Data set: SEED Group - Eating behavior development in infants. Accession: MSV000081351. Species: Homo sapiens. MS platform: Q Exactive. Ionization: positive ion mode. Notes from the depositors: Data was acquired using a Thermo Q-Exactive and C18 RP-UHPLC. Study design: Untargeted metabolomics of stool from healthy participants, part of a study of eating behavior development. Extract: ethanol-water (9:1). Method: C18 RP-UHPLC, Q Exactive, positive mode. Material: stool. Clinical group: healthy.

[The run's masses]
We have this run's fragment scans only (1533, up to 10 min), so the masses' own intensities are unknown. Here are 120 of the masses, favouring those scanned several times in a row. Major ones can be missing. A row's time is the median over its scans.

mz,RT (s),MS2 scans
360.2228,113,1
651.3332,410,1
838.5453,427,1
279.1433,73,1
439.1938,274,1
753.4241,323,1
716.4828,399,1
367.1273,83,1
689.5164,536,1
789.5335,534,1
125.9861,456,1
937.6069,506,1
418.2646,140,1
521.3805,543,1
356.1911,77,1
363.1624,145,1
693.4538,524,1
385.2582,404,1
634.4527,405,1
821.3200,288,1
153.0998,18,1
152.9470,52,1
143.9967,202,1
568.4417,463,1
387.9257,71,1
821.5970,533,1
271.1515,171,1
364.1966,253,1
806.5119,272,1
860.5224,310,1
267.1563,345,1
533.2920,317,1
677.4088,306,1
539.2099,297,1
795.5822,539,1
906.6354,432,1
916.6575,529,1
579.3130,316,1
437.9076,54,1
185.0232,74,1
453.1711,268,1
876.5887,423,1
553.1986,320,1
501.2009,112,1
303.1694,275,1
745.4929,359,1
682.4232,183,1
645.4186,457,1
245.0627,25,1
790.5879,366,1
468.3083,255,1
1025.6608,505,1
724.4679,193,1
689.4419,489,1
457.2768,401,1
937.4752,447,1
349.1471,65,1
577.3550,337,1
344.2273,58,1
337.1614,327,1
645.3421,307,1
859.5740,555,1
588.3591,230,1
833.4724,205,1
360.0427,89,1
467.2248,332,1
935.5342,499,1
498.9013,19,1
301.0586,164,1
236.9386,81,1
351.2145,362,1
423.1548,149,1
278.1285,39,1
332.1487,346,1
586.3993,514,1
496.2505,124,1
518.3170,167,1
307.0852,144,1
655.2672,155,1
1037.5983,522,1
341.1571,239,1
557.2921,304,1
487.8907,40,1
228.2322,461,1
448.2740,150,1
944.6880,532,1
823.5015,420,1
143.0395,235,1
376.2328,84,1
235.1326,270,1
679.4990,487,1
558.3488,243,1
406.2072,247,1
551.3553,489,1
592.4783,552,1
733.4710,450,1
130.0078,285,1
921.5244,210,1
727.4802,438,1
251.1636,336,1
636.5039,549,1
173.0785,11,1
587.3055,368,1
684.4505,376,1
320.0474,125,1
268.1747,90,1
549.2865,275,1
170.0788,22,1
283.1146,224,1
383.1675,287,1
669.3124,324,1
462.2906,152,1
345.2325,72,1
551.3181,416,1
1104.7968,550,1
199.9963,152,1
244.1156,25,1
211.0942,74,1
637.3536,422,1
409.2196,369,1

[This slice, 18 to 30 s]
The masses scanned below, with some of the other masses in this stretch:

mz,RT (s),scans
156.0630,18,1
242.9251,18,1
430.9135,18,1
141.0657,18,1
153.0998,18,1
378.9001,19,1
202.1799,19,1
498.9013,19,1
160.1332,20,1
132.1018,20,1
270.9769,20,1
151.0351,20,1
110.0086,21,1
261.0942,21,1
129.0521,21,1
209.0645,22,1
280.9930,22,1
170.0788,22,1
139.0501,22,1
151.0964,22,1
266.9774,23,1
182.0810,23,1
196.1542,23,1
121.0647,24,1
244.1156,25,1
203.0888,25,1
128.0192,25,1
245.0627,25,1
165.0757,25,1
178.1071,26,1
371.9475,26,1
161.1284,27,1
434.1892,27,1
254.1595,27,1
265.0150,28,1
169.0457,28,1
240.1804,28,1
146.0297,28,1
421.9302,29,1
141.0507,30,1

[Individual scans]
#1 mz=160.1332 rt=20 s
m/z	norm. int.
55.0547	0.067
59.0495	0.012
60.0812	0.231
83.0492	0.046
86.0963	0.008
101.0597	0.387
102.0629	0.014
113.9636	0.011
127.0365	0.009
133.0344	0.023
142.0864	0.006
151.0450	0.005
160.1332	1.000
The ion is C8H18NO2+. Estimated probability 1.00.
Annotated peaks: 55.0547 C4H7+ | 60.0812 C3H10N+ | 83.0492 C5H7O+ | 101.0597 C5H9O2+ | 160.1332 C8H18NO2+ precursor

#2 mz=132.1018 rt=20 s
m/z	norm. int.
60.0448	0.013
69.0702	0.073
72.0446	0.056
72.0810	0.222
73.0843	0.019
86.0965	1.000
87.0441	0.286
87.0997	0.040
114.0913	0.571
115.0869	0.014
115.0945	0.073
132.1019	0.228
Ion C6H14NO2+, likely [M+H]+ of C6H13NO2; structure open. Estimated probability 0.86.
Annotated peaks: 69.0702 C5H9+ | 72.0446 C3H6NO+ | 72.0810 C4H10N+ | 86.0965 C5H12N+ | 87.0441 C4H7O2+ | 114.0913 C6H12NO+ | 132.1019 C6H14NO2+ precursor

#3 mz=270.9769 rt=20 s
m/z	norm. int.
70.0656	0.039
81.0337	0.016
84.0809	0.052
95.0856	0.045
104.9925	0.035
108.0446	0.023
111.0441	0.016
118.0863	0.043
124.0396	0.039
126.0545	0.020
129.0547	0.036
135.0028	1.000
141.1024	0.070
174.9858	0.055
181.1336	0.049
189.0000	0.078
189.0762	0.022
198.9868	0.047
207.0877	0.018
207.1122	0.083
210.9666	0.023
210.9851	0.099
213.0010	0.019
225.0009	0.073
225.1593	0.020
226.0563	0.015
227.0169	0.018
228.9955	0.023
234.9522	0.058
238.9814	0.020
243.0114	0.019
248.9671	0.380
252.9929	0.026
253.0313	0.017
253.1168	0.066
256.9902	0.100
No formula scored well. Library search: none.

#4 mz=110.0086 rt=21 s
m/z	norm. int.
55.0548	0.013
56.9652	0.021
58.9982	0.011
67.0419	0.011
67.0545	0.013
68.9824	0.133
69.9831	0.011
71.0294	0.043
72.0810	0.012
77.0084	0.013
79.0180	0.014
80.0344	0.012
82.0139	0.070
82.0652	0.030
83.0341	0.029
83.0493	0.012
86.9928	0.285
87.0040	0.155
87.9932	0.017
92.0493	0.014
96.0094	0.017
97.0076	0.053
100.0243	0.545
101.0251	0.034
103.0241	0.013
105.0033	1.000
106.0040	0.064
Probably not a sample metabolite as such: magnesium adduct ion, MgC3H4NO2+. Estimated probability 0.88.

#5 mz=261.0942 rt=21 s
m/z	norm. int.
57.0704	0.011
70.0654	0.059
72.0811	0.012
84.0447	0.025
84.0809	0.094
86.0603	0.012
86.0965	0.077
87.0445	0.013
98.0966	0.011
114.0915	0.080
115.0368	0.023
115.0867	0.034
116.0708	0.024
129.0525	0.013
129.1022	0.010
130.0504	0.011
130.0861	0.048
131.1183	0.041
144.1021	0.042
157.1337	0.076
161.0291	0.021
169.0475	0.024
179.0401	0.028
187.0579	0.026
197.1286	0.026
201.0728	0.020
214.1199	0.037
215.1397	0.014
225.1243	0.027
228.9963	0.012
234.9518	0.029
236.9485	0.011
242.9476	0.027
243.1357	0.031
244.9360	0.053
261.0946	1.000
Losses from the precursor: C2H4O2 to 201.0728, C5H8O4 to 129.0525, C6H10O4 to 115.0368. Fragments with one fitting formula: 130.0861 C6H12NO2+, 129.1022 C6H13N2O+, 116.0708 C5H10NO2+, 115.0867 C5H11N2O+, 114.0915 C6H12NO+, 98.0966 C6H12N+, 87.0445 C4H7O2+, 86.0965 C5H12N+, 86.0603 C4H8NO+, 84.0809 C5H10N+, 84.0447 C4H6NO+, 70.0654 C4H8N+, 57.0704 C4H9+. No formula scored well. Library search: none.

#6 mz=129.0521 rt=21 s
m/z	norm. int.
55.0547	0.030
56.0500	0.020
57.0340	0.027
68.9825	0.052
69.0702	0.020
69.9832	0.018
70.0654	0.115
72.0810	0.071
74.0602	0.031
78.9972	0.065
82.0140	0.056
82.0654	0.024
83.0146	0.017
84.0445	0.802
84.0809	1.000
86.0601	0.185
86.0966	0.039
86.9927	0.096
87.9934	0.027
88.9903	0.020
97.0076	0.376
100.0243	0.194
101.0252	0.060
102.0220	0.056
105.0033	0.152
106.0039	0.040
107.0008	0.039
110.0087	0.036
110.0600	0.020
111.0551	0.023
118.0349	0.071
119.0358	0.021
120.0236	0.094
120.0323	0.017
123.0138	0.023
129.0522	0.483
Fragments with one fitting formula: 84.0445 C4H6NO+. No formula scored well. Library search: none.

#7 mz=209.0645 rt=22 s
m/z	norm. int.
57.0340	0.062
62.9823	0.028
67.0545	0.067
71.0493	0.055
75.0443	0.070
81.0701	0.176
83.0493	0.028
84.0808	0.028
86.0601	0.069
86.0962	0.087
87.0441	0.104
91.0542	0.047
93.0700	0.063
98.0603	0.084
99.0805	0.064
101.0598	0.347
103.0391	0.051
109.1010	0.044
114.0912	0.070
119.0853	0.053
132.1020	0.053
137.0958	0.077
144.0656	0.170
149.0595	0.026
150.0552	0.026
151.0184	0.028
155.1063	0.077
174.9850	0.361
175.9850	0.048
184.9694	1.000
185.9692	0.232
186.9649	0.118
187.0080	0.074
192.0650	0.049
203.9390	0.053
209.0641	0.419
Fragments with one fitting formula: 144.0656 C6H10NO3+, 137.0958 C9H13O+, 119.0853 C9H11+, 103.0391 C4H7O3+, 101.0598 C5H9O2+, 93.0700 C7H9+, 87.0441 C4H7O2+, 86.0601 C4H8NO+, 81.0701 C6H9+, 75.0443 C3H7O2+, 71.0493 C4H7O+, 67.0545 C5H7+, 57.0340 C3H5O+. No formula scored well. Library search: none.

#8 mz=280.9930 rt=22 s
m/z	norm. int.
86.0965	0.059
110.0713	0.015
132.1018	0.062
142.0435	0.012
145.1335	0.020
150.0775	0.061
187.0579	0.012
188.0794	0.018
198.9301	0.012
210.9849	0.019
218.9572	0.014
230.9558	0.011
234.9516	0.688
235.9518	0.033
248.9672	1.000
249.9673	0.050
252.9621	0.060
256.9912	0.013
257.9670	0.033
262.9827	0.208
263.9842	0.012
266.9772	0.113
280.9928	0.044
Likely inorganic or metal-containing ion. Estimated probability 0.80.

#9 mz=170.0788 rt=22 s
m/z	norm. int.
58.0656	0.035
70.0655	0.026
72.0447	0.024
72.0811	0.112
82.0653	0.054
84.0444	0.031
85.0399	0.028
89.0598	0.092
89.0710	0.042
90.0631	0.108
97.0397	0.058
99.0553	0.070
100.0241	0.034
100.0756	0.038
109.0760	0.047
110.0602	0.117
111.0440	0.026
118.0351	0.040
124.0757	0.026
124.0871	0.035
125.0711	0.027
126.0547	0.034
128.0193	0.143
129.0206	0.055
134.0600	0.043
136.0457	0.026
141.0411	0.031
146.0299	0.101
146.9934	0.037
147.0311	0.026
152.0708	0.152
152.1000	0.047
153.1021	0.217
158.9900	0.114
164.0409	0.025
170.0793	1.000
The ion is C6H13NNaO3+. Another ion of the same compound would help confirm this.

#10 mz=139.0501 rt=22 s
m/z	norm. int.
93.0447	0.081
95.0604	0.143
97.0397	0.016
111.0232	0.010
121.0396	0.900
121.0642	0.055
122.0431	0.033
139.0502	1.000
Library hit: Urocanic acid; C6H6N2O2; [M+H]+; O=C(O)C=Cc1c[nH]cn1. Regioisomers cannot be ruled out by MS2. Compound class: Organoheterocyclic compounds > Azoles.
Annotated peaks: 93.0447 C5H5N2+ | 95.0604 C5H7N2+ | 97.0397 C4H5N2O+ | 121.0396 C6H5N2O+ | 139.0502 C6H7N2O2+ precursor

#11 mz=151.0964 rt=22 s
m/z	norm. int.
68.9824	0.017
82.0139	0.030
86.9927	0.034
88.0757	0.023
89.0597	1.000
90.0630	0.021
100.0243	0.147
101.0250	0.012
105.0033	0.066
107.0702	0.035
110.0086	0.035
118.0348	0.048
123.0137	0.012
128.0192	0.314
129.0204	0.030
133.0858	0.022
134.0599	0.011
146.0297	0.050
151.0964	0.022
[M+H]+ of C6H14O4, probably Triethylene glycol, OCCOCCOCCO. Estimated probability 0.80.
Possible structures for C6H14O4 [M+H]+ (probability): Triethylene glycol, OCCOCCOCCO: 0.80 | other: 0.20
Annotated peaks: 89.0597 C4H9O2+ (*CCOCCO) | 151.0964 C6H15O4+ precursor

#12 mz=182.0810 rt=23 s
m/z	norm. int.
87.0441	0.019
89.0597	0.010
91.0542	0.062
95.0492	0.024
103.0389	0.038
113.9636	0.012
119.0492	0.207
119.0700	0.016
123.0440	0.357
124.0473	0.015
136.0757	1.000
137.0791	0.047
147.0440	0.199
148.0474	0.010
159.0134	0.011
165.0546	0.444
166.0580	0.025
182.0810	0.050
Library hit: Tyrosine; C9H11NO3; [M+H]+; NC(Cc1ccc(O)cc1)C(=O)O. Class: Carboxylic acids and derivatives.
Annotated peaks: 91.0542 C7H7+ | 95.0492 C6H7O+ | 119.0492 C8H7O+ | 123.0440 C7H7O2+ | 136.0757 C8H10NO+ | 147.0440 C9H7O2+ | 165.0546 C9H9O3+ | 182.0810 C9H12NO3+ precursor

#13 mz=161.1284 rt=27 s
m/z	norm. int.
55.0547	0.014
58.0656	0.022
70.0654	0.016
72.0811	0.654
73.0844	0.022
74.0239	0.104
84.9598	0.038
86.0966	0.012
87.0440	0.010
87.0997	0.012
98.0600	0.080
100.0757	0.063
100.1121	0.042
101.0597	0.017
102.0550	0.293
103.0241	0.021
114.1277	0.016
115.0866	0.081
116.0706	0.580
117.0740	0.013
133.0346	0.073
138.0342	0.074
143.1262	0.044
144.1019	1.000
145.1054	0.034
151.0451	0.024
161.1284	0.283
The ion is C7H17N2O2+. Estimated probability 1.00.
Annotated peaks: 72.0811 C4H10N+ | 74.0239 C2H4NO2+ | 98.0600 C5H8NO+ | 100.0757 C5H10NO+ | 100.1121 C6H14N+ | 102.0550 C4H8NO2+ | 115.0866 C5H11N2O+ | 116.0706 C5H10NO2+ | 144.1019 C7H14NO2+ | 161.1284 C7H17N2O2+ precursor

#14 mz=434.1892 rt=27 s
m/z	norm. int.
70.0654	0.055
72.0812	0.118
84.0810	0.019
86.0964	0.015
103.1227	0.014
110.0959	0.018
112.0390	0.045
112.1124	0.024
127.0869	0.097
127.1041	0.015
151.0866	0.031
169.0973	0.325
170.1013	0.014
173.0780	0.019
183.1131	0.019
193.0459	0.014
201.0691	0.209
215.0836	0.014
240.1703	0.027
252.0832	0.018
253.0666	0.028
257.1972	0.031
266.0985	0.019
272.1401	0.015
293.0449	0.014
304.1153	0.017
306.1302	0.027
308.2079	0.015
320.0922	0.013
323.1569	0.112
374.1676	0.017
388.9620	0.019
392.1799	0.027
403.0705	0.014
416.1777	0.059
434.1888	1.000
Ion C17H32N5O4S2+, likely [M+H]+ of C17H31N5O4S2; structure open. Estimated probability 0.84. Likely class: Carboxylic acids and derivatives.
Annotated peaks: 70.0654 C4H8N+ | 72.0812 C4H10N+ | 84.0810 C5H10N+ | 86.0964 C5H12N+ | 103.1227 C5H15N2+ | 110.0959 C7H12N+ | 112.0390 C5H6NO2+ | 112.1124 C7H14N+ | 127.0869 C6H11N2O+ | 151.0866 C8H11N2O+ | 169.0973 C8H13N2O2+ | 183.1131 C9H15N2O2+ | 193.0459 C6H13N2OS2+ | 240.1703 C12H22N3O2+ | 253.0666 C8H17N2O3S2+ | 257.1972 C12H25N4O2+ | 266.0985 C9H20N3O2S2+ | 272.1401 C15H18N3O2+ | 304.1153 C12H22N3O2S2+ | 306.1302 C12H24N3O2S2+ | 308.2079 C15H26N5O2+ | 323.1569 C12H27N4O2S2+ | 374.1676 C15H28N5O2S2+ | 416.1777 C17H30N5O3S2+ | 434.1888 C17H32N5O4S2+ precursor

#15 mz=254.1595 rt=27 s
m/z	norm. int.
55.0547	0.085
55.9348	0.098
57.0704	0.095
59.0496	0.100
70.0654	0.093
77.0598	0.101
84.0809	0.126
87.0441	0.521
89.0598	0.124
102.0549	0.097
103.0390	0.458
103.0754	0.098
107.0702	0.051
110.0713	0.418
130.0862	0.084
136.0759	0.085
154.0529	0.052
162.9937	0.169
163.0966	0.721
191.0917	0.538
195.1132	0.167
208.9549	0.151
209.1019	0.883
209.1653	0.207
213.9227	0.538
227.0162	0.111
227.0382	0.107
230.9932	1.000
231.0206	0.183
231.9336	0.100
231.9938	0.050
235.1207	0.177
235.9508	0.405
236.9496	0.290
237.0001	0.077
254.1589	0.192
The ion is C10H24NO6+. A better scan would help confirm this.

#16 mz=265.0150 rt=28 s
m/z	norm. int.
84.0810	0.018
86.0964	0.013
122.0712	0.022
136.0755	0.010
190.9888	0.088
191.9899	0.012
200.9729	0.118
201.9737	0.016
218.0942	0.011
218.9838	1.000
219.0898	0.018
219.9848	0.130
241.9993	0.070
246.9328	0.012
Likely metal adduct ion. Estimated probability 0.66.

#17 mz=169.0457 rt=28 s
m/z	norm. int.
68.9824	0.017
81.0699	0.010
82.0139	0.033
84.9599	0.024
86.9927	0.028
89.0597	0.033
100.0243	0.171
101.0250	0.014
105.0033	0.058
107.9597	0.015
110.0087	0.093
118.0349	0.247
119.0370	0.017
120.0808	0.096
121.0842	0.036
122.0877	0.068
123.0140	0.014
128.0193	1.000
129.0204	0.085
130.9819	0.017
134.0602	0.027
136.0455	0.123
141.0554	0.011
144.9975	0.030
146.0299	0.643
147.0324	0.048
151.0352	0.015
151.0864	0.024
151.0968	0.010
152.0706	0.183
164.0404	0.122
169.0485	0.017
Probably not a sample metabolite as such: magnesium adduct ion, MgC5H9N2O3+. Estimated probability 0.93.

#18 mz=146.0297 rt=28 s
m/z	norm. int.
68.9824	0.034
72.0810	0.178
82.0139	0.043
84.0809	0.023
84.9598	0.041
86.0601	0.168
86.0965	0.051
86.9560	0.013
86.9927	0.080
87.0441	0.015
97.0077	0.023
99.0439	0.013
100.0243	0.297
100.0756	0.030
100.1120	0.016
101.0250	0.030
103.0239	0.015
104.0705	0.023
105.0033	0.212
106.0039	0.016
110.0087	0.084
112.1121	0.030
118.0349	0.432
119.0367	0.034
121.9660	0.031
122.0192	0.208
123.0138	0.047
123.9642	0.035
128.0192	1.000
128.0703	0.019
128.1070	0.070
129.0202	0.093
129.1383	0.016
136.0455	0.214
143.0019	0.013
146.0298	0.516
Probably not a sample metabolite as such: magnesium adduct ion, MgC3H8NO4+. Estimated probability 0.95.

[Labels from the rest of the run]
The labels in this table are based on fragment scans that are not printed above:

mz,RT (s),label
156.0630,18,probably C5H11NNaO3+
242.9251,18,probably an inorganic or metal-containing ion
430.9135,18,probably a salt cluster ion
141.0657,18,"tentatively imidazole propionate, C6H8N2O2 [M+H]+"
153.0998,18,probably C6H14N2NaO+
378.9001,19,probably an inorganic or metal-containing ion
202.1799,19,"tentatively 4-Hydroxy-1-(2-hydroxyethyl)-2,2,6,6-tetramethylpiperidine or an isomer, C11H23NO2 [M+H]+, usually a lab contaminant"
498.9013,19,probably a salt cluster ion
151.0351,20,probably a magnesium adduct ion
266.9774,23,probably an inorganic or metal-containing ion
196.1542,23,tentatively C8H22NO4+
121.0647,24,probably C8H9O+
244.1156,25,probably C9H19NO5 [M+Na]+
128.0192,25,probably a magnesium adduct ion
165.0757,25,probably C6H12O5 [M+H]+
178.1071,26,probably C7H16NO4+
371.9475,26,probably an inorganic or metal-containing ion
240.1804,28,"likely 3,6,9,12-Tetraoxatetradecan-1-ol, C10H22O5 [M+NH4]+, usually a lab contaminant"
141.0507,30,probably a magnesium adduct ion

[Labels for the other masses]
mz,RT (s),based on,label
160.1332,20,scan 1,C8H18NO2+
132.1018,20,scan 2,probably C6H13NO2 [M+H]+
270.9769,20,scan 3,not assigned
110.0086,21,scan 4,probably a magnesium adduct ion
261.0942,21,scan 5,not assigned
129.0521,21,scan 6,not assigned
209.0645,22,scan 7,not assigned
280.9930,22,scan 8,probably an inorganic or metal-containing ion
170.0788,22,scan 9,probably C6H13NNaO3+
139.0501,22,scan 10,"putatively Urocanic acid, C6H6N2O2 [M+H]+"
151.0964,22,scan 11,"likely Triethylene glycol, C6H14O4 [M+H]+, usually a lab contaminant"
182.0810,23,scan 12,"putatively Tyrosine, C9H11NO3 [M+H]+"
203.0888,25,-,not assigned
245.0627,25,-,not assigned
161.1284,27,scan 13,C7H17N2O2+
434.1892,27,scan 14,probably C17H31N5O4S2 [M+H]+
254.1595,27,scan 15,probably C10H24NO6+
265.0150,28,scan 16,probably a metal adduct ion
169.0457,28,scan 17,probably a magnesium adduct ion
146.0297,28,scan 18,probably a magnesium adduct ion
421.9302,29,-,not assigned